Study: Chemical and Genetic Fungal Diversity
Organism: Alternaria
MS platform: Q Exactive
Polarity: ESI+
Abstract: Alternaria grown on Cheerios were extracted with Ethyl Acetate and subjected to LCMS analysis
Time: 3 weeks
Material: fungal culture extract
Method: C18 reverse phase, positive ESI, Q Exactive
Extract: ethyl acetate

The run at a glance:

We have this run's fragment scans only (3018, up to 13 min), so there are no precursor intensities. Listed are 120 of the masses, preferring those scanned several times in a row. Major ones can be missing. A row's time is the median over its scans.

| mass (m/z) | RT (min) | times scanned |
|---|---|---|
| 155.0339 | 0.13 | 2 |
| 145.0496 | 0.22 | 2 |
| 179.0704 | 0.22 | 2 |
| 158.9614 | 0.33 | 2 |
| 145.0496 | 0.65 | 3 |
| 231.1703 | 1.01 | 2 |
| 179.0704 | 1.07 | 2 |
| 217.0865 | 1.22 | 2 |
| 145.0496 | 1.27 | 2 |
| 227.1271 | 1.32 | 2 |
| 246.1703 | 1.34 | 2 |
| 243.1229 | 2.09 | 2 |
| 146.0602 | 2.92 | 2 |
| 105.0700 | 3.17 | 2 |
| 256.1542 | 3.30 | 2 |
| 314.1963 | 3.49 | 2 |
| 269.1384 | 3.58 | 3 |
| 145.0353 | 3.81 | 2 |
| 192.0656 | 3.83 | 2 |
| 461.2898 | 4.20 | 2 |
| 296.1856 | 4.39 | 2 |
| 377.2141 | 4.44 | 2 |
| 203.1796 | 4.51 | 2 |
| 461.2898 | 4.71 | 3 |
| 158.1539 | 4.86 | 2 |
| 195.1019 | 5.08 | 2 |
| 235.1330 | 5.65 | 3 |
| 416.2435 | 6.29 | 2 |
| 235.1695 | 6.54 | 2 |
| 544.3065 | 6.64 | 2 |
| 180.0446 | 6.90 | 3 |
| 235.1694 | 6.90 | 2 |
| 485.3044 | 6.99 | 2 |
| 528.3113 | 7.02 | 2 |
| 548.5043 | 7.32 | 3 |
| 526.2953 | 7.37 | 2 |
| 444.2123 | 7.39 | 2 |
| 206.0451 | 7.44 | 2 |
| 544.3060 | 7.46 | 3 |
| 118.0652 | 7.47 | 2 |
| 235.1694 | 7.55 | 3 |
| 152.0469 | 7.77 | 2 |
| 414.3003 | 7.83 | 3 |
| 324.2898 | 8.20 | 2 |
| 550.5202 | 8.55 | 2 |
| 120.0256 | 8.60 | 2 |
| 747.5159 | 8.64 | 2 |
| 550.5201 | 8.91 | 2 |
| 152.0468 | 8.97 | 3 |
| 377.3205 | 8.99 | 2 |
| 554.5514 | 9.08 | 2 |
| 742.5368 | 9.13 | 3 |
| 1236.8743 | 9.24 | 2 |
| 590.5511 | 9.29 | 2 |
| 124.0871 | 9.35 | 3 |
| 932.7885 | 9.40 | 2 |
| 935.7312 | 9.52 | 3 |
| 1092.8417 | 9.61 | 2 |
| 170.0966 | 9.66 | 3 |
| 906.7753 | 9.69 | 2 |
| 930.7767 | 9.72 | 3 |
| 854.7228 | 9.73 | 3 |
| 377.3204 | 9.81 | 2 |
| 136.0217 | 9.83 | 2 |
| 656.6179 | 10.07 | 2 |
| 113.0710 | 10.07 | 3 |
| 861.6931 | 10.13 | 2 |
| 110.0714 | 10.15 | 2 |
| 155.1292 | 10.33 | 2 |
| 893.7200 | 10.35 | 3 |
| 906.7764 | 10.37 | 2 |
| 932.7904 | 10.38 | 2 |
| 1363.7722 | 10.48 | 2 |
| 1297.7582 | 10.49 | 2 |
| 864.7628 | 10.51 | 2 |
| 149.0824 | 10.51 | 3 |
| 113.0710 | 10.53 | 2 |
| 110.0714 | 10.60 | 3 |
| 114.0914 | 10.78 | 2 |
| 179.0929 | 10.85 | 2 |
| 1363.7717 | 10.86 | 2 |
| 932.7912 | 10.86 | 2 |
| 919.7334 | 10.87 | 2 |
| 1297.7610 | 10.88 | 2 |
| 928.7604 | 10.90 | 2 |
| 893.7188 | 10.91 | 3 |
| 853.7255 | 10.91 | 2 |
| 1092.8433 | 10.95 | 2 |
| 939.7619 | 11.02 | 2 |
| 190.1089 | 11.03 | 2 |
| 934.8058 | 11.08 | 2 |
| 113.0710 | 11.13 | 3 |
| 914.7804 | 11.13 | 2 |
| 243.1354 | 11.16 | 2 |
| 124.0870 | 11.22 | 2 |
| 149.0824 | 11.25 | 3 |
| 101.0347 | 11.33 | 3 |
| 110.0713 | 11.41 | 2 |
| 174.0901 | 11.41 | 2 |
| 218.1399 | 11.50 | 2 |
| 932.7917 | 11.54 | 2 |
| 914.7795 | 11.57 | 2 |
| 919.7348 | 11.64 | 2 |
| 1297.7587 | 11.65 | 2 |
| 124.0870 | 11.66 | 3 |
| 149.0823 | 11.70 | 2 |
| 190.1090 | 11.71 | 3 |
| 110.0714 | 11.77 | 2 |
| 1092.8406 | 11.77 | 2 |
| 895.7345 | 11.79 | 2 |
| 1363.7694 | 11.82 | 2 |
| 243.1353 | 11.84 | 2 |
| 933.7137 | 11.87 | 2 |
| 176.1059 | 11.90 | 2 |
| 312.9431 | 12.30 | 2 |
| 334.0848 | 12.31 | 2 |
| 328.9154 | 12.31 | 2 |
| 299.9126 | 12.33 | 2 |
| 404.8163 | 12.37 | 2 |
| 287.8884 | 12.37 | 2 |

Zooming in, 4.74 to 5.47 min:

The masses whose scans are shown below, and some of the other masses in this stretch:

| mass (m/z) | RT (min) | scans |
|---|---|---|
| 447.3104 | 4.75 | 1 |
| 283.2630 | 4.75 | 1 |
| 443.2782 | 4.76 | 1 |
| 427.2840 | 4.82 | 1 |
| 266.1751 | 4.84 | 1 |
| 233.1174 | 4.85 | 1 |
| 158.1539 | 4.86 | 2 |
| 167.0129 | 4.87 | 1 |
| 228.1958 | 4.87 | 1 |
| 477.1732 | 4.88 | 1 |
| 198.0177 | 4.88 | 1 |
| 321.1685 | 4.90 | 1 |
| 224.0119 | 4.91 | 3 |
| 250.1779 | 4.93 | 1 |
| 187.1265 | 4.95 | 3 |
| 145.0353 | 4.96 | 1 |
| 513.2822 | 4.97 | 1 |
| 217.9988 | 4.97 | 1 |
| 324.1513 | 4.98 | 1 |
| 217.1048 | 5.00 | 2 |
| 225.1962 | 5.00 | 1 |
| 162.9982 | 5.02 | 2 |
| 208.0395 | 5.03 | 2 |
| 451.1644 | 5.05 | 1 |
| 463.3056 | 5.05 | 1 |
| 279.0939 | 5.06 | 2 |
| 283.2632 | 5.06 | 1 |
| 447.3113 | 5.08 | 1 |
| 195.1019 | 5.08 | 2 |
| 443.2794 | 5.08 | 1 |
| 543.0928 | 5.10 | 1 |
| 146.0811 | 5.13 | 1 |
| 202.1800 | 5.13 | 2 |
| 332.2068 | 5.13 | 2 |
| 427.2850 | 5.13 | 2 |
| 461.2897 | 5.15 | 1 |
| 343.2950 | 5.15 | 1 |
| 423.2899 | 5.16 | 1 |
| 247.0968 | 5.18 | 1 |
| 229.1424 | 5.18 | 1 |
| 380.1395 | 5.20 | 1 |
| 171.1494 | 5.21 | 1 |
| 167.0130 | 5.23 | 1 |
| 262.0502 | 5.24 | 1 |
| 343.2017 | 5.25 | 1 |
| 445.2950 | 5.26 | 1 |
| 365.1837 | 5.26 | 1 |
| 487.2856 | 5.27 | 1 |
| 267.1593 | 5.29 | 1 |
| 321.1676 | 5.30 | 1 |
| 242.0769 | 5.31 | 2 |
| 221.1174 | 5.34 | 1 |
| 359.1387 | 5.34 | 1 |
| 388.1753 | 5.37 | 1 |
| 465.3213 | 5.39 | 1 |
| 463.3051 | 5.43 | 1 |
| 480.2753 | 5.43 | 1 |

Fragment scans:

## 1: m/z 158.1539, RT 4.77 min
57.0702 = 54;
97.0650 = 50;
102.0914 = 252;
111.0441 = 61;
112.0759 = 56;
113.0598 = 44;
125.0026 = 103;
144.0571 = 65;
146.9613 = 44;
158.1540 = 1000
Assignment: Ion formula C9H20NO+; adduct and structure open.

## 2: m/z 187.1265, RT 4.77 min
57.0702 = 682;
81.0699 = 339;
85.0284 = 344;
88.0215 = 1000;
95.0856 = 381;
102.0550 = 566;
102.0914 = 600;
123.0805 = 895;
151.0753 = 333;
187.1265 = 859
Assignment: Best ion formula, uncertain: C9H19N2S+. The call may need more than this one scan.

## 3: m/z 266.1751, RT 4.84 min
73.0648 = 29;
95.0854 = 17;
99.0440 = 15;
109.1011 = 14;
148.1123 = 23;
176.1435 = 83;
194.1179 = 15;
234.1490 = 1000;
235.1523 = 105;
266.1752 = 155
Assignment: Ion formula C15H24NO3+; adduct and structure open. Estimated probability 0.94. Likely class: Benzene and substituted derivatives.
Fragment ions:
  266.1752 C15H24NO3+ (precursor)
  234.1490 C14H20NO2+ (CH4O lost)
  176.1435 C12H18N+ (C3H6O3 lost)

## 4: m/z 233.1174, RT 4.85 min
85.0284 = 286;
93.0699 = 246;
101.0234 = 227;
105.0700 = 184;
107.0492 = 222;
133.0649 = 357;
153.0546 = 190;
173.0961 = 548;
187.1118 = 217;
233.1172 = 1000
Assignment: Ion formula C14H17O3+; adduct and structure open. Estimated probability 1.00.
Fragment ions:
  233.1172 C14H17O3+ (precursor)
  187.1118 C13H15O+ (CH2O2 lost)
  173.0961 C12H13O+ (C2H4O2 lost)
  153.0546 C8H9O3+ (C6H8 lost)
  133.0649 C9H9O+
  107.0492 C7H7O+
  105.0700 C8H9+
  101.0234 C4H5O3+
  93.0699 C7H9+
  85.0284 C4H5O2+

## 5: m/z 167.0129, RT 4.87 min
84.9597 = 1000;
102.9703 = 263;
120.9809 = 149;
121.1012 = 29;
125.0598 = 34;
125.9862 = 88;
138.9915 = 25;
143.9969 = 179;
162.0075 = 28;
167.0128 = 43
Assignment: Reads as inorganic or metal-containing ion. Estimated probability 0.80.

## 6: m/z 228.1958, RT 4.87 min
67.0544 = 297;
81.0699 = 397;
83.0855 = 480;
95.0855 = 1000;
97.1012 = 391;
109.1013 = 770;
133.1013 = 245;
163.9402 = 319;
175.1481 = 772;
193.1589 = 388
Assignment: Ion formula C13H26NO2+; adduct and structure open. Estimated probability 1.00. Likely class: Fatty Acyls.
Fragment ions:
  193.1589 C13H21O+ (H2O + NH3 lost)
  175.1481 C13H19+ (2 H2O + NH3 lost)
  133.1013 C10H13+
  109.1013 C8H13+
  97.1012 C7H13+
  95.0855 C7H11+
  83.0855 C6H11+
  81.0699 C6H9+
  67.0544 C5H7+

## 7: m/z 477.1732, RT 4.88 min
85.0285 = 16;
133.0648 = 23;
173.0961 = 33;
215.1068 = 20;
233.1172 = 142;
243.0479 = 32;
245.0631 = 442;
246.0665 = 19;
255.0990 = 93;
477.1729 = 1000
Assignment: Likely formula C22H30O10 ([M+Na]+, ion C22H30NaO10+). Estimated probability 0.99.
Fragment ions:
  477.1729 C22H30NaO10+ (precursor)
  255.0990 C14H16NaO3+
  245.0631 C8H14NaO7+
  243.0479 C8H12NaO7+
  233.1172 C14H17O3+
  215.1068 C14H15O2+
  173.0961 C12H13O+
  133.0648 C9H9O+

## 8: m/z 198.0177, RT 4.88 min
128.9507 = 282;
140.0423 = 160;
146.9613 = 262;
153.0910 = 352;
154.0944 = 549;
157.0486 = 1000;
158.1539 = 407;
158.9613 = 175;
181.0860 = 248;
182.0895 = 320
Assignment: Unassigned.

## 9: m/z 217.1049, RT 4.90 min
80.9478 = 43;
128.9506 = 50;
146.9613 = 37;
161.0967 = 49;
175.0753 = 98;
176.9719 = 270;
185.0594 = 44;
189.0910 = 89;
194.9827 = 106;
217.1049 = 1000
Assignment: No annotation.

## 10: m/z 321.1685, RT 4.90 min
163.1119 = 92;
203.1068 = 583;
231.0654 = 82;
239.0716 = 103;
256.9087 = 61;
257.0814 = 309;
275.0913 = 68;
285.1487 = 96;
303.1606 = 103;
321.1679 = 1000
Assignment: Best ion formula, uncertain: C18H25O5+. This scan alone may not settle the call.

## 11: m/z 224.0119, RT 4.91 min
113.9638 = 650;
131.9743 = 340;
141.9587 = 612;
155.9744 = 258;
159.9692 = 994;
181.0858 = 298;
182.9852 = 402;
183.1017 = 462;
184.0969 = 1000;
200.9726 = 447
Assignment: Reads as iron adduct ion (FeC7H10N3O2+). Estimated probability 0.90.

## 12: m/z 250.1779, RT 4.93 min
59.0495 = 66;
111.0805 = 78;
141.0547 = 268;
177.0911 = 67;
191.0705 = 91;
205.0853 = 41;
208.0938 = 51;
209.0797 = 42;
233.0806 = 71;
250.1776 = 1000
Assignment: Ion formula C13H25NNaO2+; adduct and structure open. Another ion of the same compound would help confirm this.

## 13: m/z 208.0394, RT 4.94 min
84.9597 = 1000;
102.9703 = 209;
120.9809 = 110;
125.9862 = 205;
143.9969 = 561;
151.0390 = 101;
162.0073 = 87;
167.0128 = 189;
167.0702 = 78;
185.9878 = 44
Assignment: Reads as calcium adduct ion (CaC7H10N3O2+). Estimated probability 0.63.

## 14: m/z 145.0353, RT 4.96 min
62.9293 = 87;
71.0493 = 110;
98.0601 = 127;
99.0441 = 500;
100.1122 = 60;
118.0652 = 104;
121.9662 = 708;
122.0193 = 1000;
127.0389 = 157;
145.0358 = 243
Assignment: Small ions: 99.0441 C5H7O2+, 71.0493 C4H7O+.

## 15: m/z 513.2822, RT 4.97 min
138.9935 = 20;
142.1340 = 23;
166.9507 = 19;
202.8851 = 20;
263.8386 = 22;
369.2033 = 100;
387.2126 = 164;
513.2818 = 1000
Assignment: Best ion formula, uncertain: C28H42NaO7+.

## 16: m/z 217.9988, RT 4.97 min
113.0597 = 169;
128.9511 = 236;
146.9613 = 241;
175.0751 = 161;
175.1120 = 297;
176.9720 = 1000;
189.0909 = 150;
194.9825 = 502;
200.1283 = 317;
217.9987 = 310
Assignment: Reads as iron adduct ion (FeC5H10N2O4+). Estimated probability 0.75.

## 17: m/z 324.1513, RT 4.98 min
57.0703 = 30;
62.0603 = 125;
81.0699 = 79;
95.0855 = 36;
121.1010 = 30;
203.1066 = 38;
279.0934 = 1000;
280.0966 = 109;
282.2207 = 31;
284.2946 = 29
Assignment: Losses from the precursor: C2H7N to 279.0934. Small ions: 81.0699 C6H9+, 62.0603 C2H8NO+.

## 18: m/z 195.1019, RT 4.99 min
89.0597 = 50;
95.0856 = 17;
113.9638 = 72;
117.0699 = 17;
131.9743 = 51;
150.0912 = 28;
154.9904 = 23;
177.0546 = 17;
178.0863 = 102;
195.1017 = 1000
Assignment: Best ion formula, uncertain: C11H15O3+. Possibly formed in the source.

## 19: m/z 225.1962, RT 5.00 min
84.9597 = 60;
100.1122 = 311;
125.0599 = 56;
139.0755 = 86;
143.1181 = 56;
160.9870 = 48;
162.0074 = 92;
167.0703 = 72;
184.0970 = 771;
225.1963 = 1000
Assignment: Best ion formula, uncertain: C13H25N2O+.

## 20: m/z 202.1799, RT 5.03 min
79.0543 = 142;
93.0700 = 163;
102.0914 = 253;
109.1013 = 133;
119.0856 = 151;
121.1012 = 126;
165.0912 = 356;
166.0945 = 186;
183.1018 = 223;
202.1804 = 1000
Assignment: Best ion formula, uncertain: C11H24NO2+.

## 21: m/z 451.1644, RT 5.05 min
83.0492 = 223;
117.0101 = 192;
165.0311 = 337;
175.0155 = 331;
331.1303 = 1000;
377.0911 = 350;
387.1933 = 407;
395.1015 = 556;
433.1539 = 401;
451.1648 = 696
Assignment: Ranked ion formulas (unconfirmed): C19H33O8P2+, score 0.84; C24H29NaO5P+, score 0.11. The first would be C19H32O8P2 as [M+H]+. Under C19H33O8P2+: peaks explained: 433.1539 C19H31O7P2+, 395.1015 C15H25O8P2+, 377.0911 C15H23O7P2+, 175.0155 C6H8O4P+, 165.0311 C5H10O4P+, 83.0492 C5H7O+. Losses from the precursor: H2O to 433.1539, C4H8 to 395.1015.

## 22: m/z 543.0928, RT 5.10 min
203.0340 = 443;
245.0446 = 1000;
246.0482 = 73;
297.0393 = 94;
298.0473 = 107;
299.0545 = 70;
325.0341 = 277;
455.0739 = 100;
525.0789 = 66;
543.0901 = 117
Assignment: Likely formula C29H18O11 ([M+H]+, ion C29H19O11+). Estimated probability 0.89.
Fragment ions:
  543.0901 C29H19O11+ (precursor)
  325.0341 C17H9O7+
  299.0545 C16H11O6+
  298.0473 C16H10O6+•
  297.0393 C16H9O6+
  245.0446 C13H9O5+
  203.0340 C11H7O4+

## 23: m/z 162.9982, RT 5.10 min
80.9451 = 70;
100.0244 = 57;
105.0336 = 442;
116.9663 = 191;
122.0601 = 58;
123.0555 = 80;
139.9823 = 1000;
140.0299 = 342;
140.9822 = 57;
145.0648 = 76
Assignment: No annotation.

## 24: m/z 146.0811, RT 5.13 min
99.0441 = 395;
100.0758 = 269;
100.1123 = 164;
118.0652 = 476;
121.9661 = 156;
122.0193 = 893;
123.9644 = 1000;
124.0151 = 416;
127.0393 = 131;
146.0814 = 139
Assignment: Best ion formula, uncertain: C6H12NO3+. Some main peaks are unassigned, so the spectrum may be mixed.

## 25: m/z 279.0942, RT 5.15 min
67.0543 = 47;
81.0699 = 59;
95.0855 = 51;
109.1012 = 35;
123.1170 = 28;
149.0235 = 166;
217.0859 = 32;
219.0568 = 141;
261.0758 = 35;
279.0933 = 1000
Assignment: Best ion formula, uncertain: C18H16OP+.

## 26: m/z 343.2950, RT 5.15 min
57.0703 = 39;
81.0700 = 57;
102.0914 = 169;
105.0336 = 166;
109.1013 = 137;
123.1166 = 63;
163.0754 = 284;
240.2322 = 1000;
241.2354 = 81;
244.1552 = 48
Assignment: Ion formula C19H39N2O3+; adduct and structure open. Estimated probability 1.00.
Fragment ions:
  240.2322 C15H30NO+
  163.0754 C10H11O2+
  123.1166 C9H15+
  109.1013 C8H13+
  105.0336 C7H5O+
  102.0914 C5H12NO+
  81.0700 C6H9+

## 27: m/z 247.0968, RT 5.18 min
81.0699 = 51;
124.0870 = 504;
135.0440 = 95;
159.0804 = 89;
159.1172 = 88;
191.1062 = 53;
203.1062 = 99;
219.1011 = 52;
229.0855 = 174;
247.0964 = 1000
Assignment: Best ion formula, uncertain: C14H15O4+. Estimated probability 0.89.
Ranked candidates for C14H14O4 [M+H]+:
  14% Fraxinellonone, CC1=C2C(=O)OC(c3ccoc3)C2(C)CCC1=O
  4% CC1=C(C)C2(C)c3c(coc3C1=O)C(=O)OC2C
  82% not listed
Fragment ions:
  247.0964 C14H15O4+ (precursor)
  229.0855 C14H13O3+ (H2O lost)
  219.1011 C13H15O3+ (CO lost)
  203.1062 C13H15O2+ (CO2 lost)
  191.1062 C12H15O2+ (C2O2 lost)
  159.1172 C12H15+ (C2O4 lost)
  159.0804 C11H11O+ (C3H4O3 lost)
  135.0440 C8H7O2+
  81.0699 C6H9+

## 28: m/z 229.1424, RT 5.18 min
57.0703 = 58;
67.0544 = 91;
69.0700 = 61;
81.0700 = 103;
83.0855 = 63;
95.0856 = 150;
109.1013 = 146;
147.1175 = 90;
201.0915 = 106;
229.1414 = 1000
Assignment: Losses from the precursor: C6H10O4 to 83.0855. Small ions: 109.1013 C8H13+, 95.0856 C7H11+, 83.0855 C6H11+, 81.0700 C6H9+, 69.0700 C5H9+, 67.0544 C5H7+, 57.0703 C4H9+.

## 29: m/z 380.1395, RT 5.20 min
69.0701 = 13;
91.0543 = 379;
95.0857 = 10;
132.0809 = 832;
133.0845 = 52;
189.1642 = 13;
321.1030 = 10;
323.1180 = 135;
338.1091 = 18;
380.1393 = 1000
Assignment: Likely Benzomalvin B, CN1C(=O)c2ccccc2-n2c(nc3ccccc3c2=O)C1=Cc1ccccc1 (C24H17N3O2, [M+H]+). Estimated probability 0.73. Likely class: Pyrimidodiazepines.
Ranked candidates for C24H17N3O2 [M+H]+:
  73% Benzomalvin B, CN1C(=O)c2ccccc2-n2c(nc3ccccc3c2=O)C1=Cc1ccccc1
  27% not listed
Fragment ions:
  380.1393 C24H18N3O2+ (precursor)
  323.1180 C22H15N2O+ (C2H3NO lost)
  132.0809 C9H10N+
  91.0543 C7H7+ benzyl/tropylium

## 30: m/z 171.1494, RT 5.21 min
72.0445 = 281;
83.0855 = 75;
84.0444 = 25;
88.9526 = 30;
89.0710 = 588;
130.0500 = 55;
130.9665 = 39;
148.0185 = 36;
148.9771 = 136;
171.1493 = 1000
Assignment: Tentatively 3-Cyclohexyl-1,1-dimethylurea, CN(C)C(=O)NC1CCCCC1 (C9H18N2O, [M+H]+). Estimated probability 0.59.
Ranked candidates for C9H18N2O [M+H]+:
  59% 3-Cyclohexyl-1,1-dimethylurea, CN(C)C(=O)NC1CCCCC1
  41% not listed
Fragment ions:
  171.1493 C9H19N2O+ (precursor)
  89.0710 C3H9N2O+ (C6H10 lost)
  84.0444 C4H6NO+ (C5H13N lost)
  83.0855 C6H11+ (C3H8N2O lost)
  72.0445 C3H6NO+ (C6H13N lost)

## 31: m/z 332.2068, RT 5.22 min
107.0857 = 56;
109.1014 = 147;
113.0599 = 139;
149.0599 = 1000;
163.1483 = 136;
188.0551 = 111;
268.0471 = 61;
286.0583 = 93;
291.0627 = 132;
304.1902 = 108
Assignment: Likely formula C16H26O6 ([M+NH4]+, ion C16H30NO6+). This scan alone may not settle the call. Estimated probability 0.76.
Fragment ions:
  188.0551 C7H10NO5+
  163.1483 C12H19+
  149.0599 C9H9O2+
  113.0599 C6H9O2+
  109.1014 C8H13+
  107.0857 C8H11+

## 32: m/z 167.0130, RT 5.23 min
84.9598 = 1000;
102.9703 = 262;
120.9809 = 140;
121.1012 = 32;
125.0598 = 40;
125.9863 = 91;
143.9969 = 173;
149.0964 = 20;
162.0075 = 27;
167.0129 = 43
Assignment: Reads as inorganic or metal-containing ion. Estimated probability 0.80.

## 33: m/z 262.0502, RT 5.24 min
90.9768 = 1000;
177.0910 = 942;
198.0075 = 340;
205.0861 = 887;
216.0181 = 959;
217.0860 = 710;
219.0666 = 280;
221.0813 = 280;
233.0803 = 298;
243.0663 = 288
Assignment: Reads as calcium adduct ion (CaC7H15N4O2Cl+). Estimated probability 0.64.

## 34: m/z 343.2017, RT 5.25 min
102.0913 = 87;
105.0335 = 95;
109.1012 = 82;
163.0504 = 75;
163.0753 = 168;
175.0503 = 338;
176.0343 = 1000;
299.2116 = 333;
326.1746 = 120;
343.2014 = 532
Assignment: Likely formula C20H26N2O3 ([M+H]+, ion C20H27N2O3+). Estimated probability 0.81.
Fragment ions:
  343.2014 C20H27N2O3+ (precursor)
  326.1746 C20H24NO3+ (NH3 lost)
  299.2116 C19H27N2O+ (CO2 lost)
  176.0343 C9H6NO3+
  175.0503 C9H7N2O2+
  163.0753 C10H11O2+
  163.0504 C8H7N2O2+
  109.1012 C8H13+
  105.0335 C7H5O+
  102.0913 C5H12NO+

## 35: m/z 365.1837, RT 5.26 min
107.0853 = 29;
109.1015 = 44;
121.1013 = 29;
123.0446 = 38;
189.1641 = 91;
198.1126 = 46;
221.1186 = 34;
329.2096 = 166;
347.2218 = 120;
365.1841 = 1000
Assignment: Appears at about the same time as scan 34, and together they fit one molecule, C20H26N2O3, as [M+H]+ there and [M+Na]+ here. Without that clue: Small ions: 123.0446 C7H7O2+, 121.1013 C9H13+, 109.1015 C8H13+, 107.0853 C8H11+.

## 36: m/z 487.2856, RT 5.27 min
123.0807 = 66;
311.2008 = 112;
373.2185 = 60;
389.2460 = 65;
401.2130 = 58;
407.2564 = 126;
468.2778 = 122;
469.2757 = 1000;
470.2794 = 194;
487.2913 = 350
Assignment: Ranked ion formulas (unconfirmed): C27H44NaO4S+, score 0.19. Losses from the precursor: H2O to 469.2757. Small ions: 123.0807 C8H11O+.

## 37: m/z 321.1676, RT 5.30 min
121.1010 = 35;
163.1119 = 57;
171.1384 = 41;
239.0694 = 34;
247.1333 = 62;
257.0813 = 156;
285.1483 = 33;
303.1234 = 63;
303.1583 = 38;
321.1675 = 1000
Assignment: Best ion formula, uncertain: C16H26NaO5+. Another ion of the same compound would help confirm this.

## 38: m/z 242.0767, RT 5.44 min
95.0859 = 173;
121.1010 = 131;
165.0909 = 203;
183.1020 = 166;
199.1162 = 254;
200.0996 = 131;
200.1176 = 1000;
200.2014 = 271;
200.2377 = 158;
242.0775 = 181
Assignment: Unknown.

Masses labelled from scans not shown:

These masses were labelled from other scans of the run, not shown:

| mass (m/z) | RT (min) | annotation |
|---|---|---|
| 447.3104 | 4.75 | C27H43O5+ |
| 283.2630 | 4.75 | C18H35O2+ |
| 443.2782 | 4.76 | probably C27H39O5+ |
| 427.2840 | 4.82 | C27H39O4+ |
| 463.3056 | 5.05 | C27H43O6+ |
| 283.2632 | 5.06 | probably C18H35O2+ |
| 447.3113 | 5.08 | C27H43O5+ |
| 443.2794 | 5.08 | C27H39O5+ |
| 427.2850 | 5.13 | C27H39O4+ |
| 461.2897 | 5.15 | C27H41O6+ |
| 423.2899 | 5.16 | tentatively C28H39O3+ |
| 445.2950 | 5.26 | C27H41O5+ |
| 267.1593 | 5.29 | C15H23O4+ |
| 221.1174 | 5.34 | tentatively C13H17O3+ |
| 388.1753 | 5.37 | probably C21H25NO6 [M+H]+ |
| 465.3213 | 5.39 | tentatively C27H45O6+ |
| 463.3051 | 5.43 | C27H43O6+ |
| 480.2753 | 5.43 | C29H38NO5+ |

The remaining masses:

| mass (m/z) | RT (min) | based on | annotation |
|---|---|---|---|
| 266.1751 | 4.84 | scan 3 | C15H24NO3+ |
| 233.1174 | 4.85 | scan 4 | C14H17O3+ |
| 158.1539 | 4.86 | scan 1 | probably C9H20NO+ |
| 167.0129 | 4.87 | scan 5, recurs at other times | probably an inorganic or metal-containing ion (perhaps background, or a peak's tail) |
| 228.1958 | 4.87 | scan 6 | C13H26NO2+ |
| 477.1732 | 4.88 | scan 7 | probably C22H30O10 [M+Na]+ |
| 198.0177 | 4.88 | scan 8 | unknown |
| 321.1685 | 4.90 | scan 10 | tentatively C18H25O5+ |
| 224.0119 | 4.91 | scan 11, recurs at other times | probably an iron adduct ion (perhaps background, or a peak's tail) |
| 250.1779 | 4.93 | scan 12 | probably C13H25NNaO2+ |
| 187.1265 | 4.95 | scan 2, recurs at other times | tentatively C9H19N2S+ (perhaps background, or a peak's tail) |
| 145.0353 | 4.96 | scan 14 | unknown |
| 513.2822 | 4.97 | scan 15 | tentatively C28H42NaO7+ |
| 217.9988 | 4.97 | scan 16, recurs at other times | probably an iron adduct ion (perhaps background, or a peak's tail) |
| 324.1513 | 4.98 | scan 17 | unknown |
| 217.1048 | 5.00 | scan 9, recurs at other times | unknown (perhaps background, or a peak's tail) |
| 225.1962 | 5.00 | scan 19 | tentatively C13H25N2O+ |
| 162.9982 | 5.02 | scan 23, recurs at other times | unknown (perhaps background, or a peak's tail) |
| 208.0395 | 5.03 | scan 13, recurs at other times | probably a calcium adduct ion (perhaps background, or a peak's tail) |
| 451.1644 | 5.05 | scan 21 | unknown |
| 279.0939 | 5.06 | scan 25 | tentatively C18H16OP+ |
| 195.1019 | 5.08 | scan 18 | tentatively C11H15O3+ |
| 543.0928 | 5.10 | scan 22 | probably C29H18O11 [M+H]+ |
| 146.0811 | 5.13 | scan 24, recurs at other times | tentatively C6H12NO3+ (the spectrum may be mixed) (perhaps background, or a peak's tail) |
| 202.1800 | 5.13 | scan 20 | tentatively C11H24NO2+ |
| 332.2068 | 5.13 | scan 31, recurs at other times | probably C16H26O6 [M+NH4]+ (perhaps background, or a peak's tail) |
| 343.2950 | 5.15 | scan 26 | C19H39N2O3+ |
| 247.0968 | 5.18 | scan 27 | tentatively C14H15O4+ |
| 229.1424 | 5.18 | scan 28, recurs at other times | unknown (perhaps background, or a peak's tail) |
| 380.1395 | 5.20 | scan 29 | likely Benzomalvin B, C24H17N3O2 [M+H]+ |
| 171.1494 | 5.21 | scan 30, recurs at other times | tentatively 3-Cyclohexyl-1,1-dimethylurea, C9H18N2O [M+H]+ (perhaps background, or a peak's tail) |
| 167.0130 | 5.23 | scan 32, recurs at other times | probably an inorganic or metal-containing ion (perhaps background, or a peak's tail) |
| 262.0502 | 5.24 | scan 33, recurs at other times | probably a calcium adduct ion (perhaps background, or a peak's tail) |
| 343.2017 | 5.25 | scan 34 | probably C20H26N2O3 [M+H]+ |
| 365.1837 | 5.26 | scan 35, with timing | probably [M+Na]+ of the molecule that gives 343.2017 (C20H26N2O3) |
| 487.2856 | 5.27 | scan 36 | unknown |
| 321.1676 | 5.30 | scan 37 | tentatively C16H26NaO5+ |
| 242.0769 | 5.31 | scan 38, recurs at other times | unknown (perhaps background, or a peak's tail) |
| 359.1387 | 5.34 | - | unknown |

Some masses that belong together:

- At 5.25 min, 2 masses probably come from one molecule, C20H26N2O3: 343.2017 [M+H]+ and 365.1837 [M+Na]+.